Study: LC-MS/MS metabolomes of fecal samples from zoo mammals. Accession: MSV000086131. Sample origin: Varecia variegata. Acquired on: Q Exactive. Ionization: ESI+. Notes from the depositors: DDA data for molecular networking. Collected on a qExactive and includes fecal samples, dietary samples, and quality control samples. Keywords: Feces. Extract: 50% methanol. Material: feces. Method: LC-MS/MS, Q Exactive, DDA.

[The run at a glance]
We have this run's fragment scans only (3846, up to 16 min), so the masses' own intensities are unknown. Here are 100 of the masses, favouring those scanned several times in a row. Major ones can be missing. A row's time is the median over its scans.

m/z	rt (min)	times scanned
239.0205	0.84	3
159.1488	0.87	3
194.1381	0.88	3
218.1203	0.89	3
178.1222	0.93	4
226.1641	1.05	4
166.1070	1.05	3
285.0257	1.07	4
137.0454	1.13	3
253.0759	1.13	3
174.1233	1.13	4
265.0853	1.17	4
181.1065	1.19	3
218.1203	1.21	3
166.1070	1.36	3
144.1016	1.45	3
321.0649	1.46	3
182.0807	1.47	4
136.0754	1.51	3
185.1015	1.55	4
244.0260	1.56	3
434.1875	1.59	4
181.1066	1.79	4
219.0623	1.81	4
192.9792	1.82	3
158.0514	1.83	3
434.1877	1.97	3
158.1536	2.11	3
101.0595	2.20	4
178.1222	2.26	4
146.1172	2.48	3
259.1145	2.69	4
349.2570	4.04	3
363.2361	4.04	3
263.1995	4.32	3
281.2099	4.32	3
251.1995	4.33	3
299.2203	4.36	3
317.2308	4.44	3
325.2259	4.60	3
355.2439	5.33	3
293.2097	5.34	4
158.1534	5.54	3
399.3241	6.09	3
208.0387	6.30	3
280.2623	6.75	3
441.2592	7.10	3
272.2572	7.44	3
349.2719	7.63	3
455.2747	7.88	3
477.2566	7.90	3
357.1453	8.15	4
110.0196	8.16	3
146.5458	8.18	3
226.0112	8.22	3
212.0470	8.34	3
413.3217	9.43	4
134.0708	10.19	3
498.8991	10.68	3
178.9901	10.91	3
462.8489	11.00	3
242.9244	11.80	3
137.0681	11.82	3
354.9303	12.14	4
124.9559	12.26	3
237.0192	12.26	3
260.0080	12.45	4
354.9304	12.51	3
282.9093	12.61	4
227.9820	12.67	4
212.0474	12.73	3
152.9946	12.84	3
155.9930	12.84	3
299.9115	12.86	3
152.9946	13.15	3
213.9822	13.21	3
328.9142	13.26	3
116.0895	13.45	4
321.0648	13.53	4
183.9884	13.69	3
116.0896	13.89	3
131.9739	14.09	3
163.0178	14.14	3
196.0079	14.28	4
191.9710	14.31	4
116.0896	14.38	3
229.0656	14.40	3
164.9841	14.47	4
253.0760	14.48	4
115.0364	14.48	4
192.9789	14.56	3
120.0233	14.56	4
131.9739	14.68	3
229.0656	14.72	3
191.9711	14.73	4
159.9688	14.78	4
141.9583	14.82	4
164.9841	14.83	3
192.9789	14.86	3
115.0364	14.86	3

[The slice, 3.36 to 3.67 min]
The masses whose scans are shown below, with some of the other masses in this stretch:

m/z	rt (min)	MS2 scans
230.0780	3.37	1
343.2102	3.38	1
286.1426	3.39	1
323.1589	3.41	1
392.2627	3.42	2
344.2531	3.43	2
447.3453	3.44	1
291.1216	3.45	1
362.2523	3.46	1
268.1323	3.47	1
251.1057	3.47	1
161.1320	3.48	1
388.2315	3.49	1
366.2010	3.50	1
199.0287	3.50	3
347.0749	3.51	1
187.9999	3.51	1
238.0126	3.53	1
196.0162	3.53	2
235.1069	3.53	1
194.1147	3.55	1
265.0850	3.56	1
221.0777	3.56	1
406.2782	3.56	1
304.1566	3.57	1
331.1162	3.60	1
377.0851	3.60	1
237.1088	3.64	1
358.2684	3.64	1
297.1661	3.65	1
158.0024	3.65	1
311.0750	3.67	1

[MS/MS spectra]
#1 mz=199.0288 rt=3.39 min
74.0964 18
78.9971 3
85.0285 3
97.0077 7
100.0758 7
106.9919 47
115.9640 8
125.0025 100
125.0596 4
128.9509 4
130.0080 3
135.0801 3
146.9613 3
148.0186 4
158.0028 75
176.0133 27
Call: Formula: undetermined. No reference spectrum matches.

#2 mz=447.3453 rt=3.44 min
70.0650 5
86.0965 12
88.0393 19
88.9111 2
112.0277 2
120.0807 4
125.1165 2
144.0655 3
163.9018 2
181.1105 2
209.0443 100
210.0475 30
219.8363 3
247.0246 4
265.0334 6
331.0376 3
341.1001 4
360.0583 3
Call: Low-mass fragments fit 88.0393 C3H6NO2+, 86.0965 C5H12N+. Formula: undetermined. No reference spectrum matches.

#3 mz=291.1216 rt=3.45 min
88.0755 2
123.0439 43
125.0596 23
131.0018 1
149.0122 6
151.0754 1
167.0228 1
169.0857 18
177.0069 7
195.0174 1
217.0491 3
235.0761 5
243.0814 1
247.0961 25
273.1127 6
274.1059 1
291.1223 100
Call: Ion formula probably C16H19O5+. Confidence 0.74.
Fragment ions:
  291.1223: precursor
  273.1127: C16H17O4+ loss of H2O
  247.0961: C14H15O4+ loss of C2H4O
  217.0491: C12H9O4+ loss of C4H10O
  169.0857: C9H13O3+
  125.0596: C7H9O2+
  123.0439: C7H7O2+

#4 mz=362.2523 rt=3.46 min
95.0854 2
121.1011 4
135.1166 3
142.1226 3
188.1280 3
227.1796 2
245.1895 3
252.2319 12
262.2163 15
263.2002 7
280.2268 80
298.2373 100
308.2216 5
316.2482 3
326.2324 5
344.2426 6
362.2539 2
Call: C18H36NO6+; most likely C18H35NO6 as [M+H]+. No structure assigned. Confidence 0.97.
Candidates for C18H35NO6 [M+H]+, with the chance of each:
  NC(CCCCCCC(O)C(O)CCCCCCCC(=O)O)C(=O)O (in silico): 0.10
  not listed: 0.90
Fragment ions:
  362.2539: precursor
  344.2426: C18H34NO5+ loss of H2O
  326.2324: C18H32NO4+ loss of 2 H2O
  308.2216: C18H30NO3+ loss of 3 H2O
  298.2373: C17H32NO3+ loss of CH2O2 + H2O
  280.2268: C17H30NO2+
  263.2002: C17H27O2+
  262.2163: C17H28NO+
  252.2319: C16H30NO+

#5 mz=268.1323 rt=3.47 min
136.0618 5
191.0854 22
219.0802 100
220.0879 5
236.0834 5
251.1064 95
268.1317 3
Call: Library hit: 1-methoxy-5,6,6a,7-tetrahydro-4H-dibenzo[de,g]quinolin-2-ol; C17H17NO2; [M+H]+; COc1c(O)cc2c3c1-c1ccccc1CC3NCC2. No standard was run, so an isomer is possible. Class: Alkaloids and derivatives / Aporphines.
Fragment ions:
  268.1317: precursor
  251.1064: C17H15O2+ loss of NH3
  219.0802: C16H11O+
  191.0854: C15H11+ loss of C2H7NO2

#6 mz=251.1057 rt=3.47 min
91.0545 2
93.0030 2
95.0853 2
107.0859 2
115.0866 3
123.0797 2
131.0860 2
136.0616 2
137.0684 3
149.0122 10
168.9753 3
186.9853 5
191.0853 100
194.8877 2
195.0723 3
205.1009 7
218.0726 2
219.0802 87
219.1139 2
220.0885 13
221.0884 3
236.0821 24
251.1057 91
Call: Comes out with scan 5, and the two masses fit one molecule, C17H17NO2, as [M+H]+ there and [M+H-NH3]+ here. That would make the ion C17H15O2+.
Fragment ions:
  251.1057: precursor
  236.0821: C16H12O2+•
  220.0885: C16H12O+•
  219.0802: C16H11O+ loss of CH4O
  205.1009: C16H13+ loss of CH2O2
  191.0853: C15H11+ loss of C2H4O2

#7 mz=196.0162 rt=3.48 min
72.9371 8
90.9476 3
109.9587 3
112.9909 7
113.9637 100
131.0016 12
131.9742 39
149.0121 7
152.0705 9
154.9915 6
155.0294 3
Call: Reads as iron adduct ion (FeC6H10N3O+). Confidence 0.86.

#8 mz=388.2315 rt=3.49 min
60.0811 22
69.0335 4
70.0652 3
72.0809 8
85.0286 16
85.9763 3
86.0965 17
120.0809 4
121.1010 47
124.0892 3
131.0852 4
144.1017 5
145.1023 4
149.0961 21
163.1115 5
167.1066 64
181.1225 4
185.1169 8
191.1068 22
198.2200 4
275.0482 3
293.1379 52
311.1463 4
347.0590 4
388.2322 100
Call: Tentatively the lipid CAR 12:2;O3 (C19H33NO7, [M+H]+). Confidence 0.53.
Fragment ions:
  388.2322: precursor
  293.1379: C16H21O5+
  191.1068: C12H15O2+
  185.1169: C10H17O3+
  181.1225: C11H17O2+
  167.1066: C10H15O2+
  163.1115: C11H15O+
  149.0961: C10H13O+
  144.1017: C7H14NO2+
  131.0852: C10H11+
  121.1010: C9H13+
  120.0809: C8H10N+
  86.0965: C5H12N+
  85.0286: C4H5O2+
  72.0809: C4H10N+
  70.0652: C4H8N+
  69.0335: C4H5O+
  60.0811: C3H10N+

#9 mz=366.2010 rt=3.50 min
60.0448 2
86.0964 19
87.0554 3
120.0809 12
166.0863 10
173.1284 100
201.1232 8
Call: Tentatively Ser-Leu-Phe, CC(C)CC(NC(=O)C(N)CO)C(=O)NC(Cc1ccccc1)C(=O)O or a related isomer (C18H27N3O5, [M+H]+). Confidence 0.53. Class: Polypeptides.
Candidates for C18H27N3O5 [M+H]+, with the chance of each:
  Ser-Leu-Phe, CC(C)CC(NC(=O)C(N)CO)C(=O)NC(Cc1ccccc1)C(=O)O: 0.26
  Ser-Ile-Phe, CCC(C)C(NC(=O)C(N)CO)C(=O)NC(Cc1ccccc1)C(=O)O: 0.07
  not listed: 0.67
Fragment ions:
  201.1232: C9H17N2O3+
  173.1284: C8H17N2O2+
  166.0863: C9H12NO2+
  120.0809: C8H10N+
  86.0964: C5H12N+

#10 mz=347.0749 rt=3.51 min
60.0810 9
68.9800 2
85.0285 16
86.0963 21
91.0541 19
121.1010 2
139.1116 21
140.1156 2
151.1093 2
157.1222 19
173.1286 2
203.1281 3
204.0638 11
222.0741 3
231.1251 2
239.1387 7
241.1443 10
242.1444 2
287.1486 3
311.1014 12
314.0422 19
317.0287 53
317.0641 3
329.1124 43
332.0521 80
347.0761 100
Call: Low-mass fragments fit 139.1116 C9H15O+, 91.0541 C7H7+, 86.0963 C5H12N+, 85.0285 C4H5O2+, 60.0810 C3H10N+. Formula: undetermined. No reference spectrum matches.

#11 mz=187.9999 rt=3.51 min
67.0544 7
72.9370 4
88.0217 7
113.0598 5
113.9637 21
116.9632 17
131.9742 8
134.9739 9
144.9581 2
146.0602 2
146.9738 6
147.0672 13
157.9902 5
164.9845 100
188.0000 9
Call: Reads as inorganic or metal-containing ion. Confidence 0.80.

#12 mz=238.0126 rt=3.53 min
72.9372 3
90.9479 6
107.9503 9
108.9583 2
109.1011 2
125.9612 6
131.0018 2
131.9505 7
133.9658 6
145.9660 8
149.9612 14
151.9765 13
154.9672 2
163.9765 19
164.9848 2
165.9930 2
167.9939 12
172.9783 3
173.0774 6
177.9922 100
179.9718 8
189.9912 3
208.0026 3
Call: Reads as inorganic or metal-containing ion. Confidence 0.80.

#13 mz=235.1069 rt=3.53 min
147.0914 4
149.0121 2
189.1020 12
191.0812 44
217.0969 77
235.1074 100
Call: [M+H]+ of C12H14N2O3; best candidate, uncertain: 4-(2-hydroxyethyl)-6,7-dimethyl-1H-quinoxaline-2,3-dione, Cc1cc2[nH]c(=O)c(=O)n(CCO)c2cc1C. Confidence 0.56.
Candidates for C12H14N2O3 [M+H]+, with the chance of each:
  4-(2-hydroxyethyl)-6,7-dimethyl-1H-quinoxaline-2,3-dione, Cc1cc2[nH]c(=O)c(=O)n(CCO)c2cc1C: 0.56
  not listed: 0.44
Fragment ions:
  235.1074: precursor
  217.0969: C12H13N2O2+ loss of H2O
  191.0812: C10H11N2O2+ loss of C2H4O
  189.1020: C11H13N2O+ loss of CH2O2
  147.0914: C9H11N2+ loss of C3H4O3

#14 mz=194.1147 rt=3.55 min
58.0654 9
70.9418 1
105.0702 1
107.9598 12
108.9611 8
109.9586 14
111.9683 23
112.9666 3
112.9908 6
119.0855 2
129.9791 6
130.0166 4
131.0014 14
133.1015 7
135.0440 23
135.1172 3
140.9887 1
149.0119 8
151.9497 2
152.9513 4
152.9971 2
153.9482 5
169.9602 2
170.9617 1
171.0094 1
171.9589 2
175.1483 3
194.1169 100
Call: Low-mass fragments fit 58.0654 C3H8N+. Formula: undetermined. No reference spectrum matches.

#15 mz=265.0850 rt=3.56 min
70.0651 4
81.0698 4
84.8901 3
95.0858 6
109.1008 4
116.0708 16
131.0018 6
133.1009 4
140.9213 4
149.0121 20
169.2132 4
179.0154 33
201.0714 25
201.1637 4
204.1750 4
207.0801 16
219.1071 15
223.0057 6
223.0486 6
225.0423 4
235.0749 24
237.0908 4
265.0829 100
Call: Mass differences fit CO to 237.0908, CH2O to 235.0749. Low-mass fragments fit 116.0708 C5H10NO2+, 109.1008 C8H13+, 95.0858 C7H11+, 81.0698 C6H9+, 70.0651 C4H8N+. Formula: undetermined. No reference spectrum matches.

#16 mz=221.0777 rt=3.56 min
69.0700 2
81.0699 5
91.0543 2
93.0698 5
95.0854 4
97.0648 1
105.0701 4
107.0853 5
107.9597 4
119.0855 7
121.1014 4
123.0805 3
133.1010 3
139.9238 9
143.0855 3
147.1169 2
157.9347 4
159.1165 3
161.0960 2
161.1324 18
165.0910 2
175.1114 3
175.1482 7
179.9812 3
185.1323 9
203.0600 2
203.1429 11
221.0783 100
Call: C10H14NaO4+; most likely C10H14O4 as [M+Na]+. No structure assigned.

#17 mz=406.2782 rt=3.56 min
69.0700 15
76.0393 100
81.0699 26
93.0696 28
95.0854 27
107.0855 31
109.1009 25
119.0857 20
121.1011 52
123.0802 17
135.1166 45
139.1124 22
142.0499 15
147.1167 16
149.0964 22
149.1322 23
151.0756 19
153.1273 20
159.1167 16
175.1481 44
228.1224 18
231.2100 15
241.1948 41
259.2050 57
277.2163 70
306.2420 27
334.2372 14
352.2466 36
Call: Ion formula probably C20H40NO7+. Confidence 0.63.
Fragment ions:
  334.2372: C20H32NO3+
  306.2420: C19H32NO2+
  277.2163: C18H29O2+
  259.2050: C18H27O+
  241.1948: C18H25+
  231.2100: C17H27+
  175.1481: C13H19+
  159.1167: C12H15+
  153.1273: C10H17O+
  151.0756: C9H11O2+
  149.1322: C11H17+
  149.0964: C10H13O+
  147.1167: C11H15+
  142.0499: C6H8NO3+
  139.1124: C9H15O+
  135.1166: C10H15+
  123.0802: C8H11O+
  121.1011: C9H13+
  119.0857: C9H11+
  109.1009: C8H13+
  107.0855: C8H11+
  95.0854: C7H11+
  93.0696: C7H9+
  81.0699: C6H9+
  76.0393: C2H6NO2+
  69.0700: C5H9+

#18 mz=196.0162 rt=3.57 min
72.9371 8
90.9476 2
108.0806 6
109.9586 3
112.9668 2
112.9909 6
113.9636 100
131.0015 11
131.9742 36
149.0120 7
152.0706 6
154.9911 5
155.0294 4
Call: Reads as iron adduct ion (FeC6H10N3O+). Confidence 0.60.

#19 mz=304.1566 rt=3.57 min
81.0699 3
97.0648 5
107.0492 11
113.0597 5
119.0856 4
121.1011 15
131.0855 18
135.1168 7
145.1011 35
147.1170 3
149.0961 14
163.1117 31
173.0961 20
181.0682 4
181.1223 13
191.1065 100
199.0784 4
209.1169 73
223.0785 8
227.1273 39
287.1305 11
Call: Ion formula C14H26NO4S+; adduct and structure open. A better scan would help confirm this. Confidence 0.91.
Fragment ions:
  287.1305: C14H23O4S+ loss of NH3
  227.1273: C12H19O4+ loss of C2H7NS
  223.0785: C12H15O2S+
  209.1169: C12H17O3+
  191.1065: C12H15O2+
  181.1223: C11H17O2+
  173.0961: C12H13O+
  163.1117: C11H15O+
  149.0961: C10H13O+
  145.1011: C11H13+
  135.1168: C10H15+
  131.0855: C10H11+
  121.1011: C9H13+
  113.0597: C6H9O2+
  107.0492: C7H7O+
  97.0648: C6H9O+

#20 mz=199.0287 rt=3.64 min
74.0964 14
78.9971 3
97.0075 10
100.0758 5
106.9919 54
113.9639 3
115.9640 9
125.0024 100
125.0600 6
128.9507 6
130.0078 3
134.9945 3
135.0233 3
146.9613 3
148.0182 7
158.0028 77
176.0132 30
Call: Low-mass fragments fit 125.0600 C7H9O2+. Formula: undetermined. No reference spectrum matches.

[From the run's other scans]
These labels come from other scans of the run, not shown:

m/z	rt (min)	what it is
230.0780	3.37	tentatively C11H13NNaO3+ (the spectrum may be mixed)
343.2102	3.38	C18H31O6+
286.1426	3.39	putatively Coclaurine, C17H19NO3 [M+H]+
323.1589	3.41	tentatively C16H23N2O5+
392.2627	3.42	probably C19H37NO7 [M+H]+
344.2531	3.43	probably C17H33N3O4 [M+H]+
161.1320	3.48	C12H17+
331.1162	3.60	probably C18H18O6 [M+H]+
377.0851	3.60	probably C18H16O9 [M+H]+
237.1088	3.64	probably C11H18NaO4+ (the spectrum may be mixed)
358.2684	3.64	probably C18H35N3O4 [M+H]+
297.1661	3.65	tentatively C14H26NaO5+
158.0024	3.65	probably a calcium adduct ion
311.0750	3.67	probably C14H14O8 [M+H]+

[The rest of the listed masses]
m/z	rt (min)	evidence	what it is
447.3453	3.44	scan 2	unknown
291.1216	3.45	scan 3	tentatively C16H19O5+
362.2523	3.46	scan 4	probably C18H35NO6 [M+H]+
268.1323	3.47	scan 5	putatively 1-methoxy-5,6,6a,7-tetrahydro-4H-dibenzo[de,g]quinolin-2-ol, C17H17NO2 [M+H]+
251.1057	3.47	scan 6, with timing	probably [M+H-NH3]+ of the molecule that gives 268.1323 (C17H17NO2)
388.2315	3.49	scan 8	tentatively CAR 12:2;O3, C19H33NO7 [M+H]+
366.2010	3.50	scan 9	tentatively Ser-Leu-Phe or an isomer, C18H27N3O5 [M+H]+
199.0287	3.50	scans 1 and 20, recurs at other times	unknown (perhaps background, or a peak's tail)
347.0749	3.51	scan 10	unknown
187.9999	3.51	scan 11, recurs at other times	probably an inorganic or metal-containing ion (perhaps background, or a peak's tail)
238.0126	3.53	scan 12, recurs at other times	probably an inorganic or metal-containing ion (perhaps background, or a peak's tail)
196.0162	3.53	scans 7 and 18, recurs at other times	probably an iron adduct ion (perhaps background, or a peak's tail)
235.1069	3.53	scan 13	tentatively 4-(2-hydroxyethyl)-6,7-dimethyl-1H-quinoxaline-2,3-dione, C12H14N2O3 [M+H]+
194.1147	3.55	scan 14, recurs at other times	unknown (perhaps background, or a peak's tail)
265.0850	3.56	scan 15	unknown
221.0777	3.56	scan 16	probably C10H14O4 [M+Na]+
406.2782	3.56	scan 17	tentatively C20H40NO7+
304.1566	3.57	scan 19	probably C14H26NO4S+

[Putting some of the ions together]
- At 3.47 min, 2 masses probably come from one molecule, putatively 1-methoxy-5,6,6a,7-tetrahydro-4H-dibenzo[de,g]quinolin-2-ol (C17H17NO2): 268.1323 [M+H]+ and 251.1057 [M+H-NH3]+.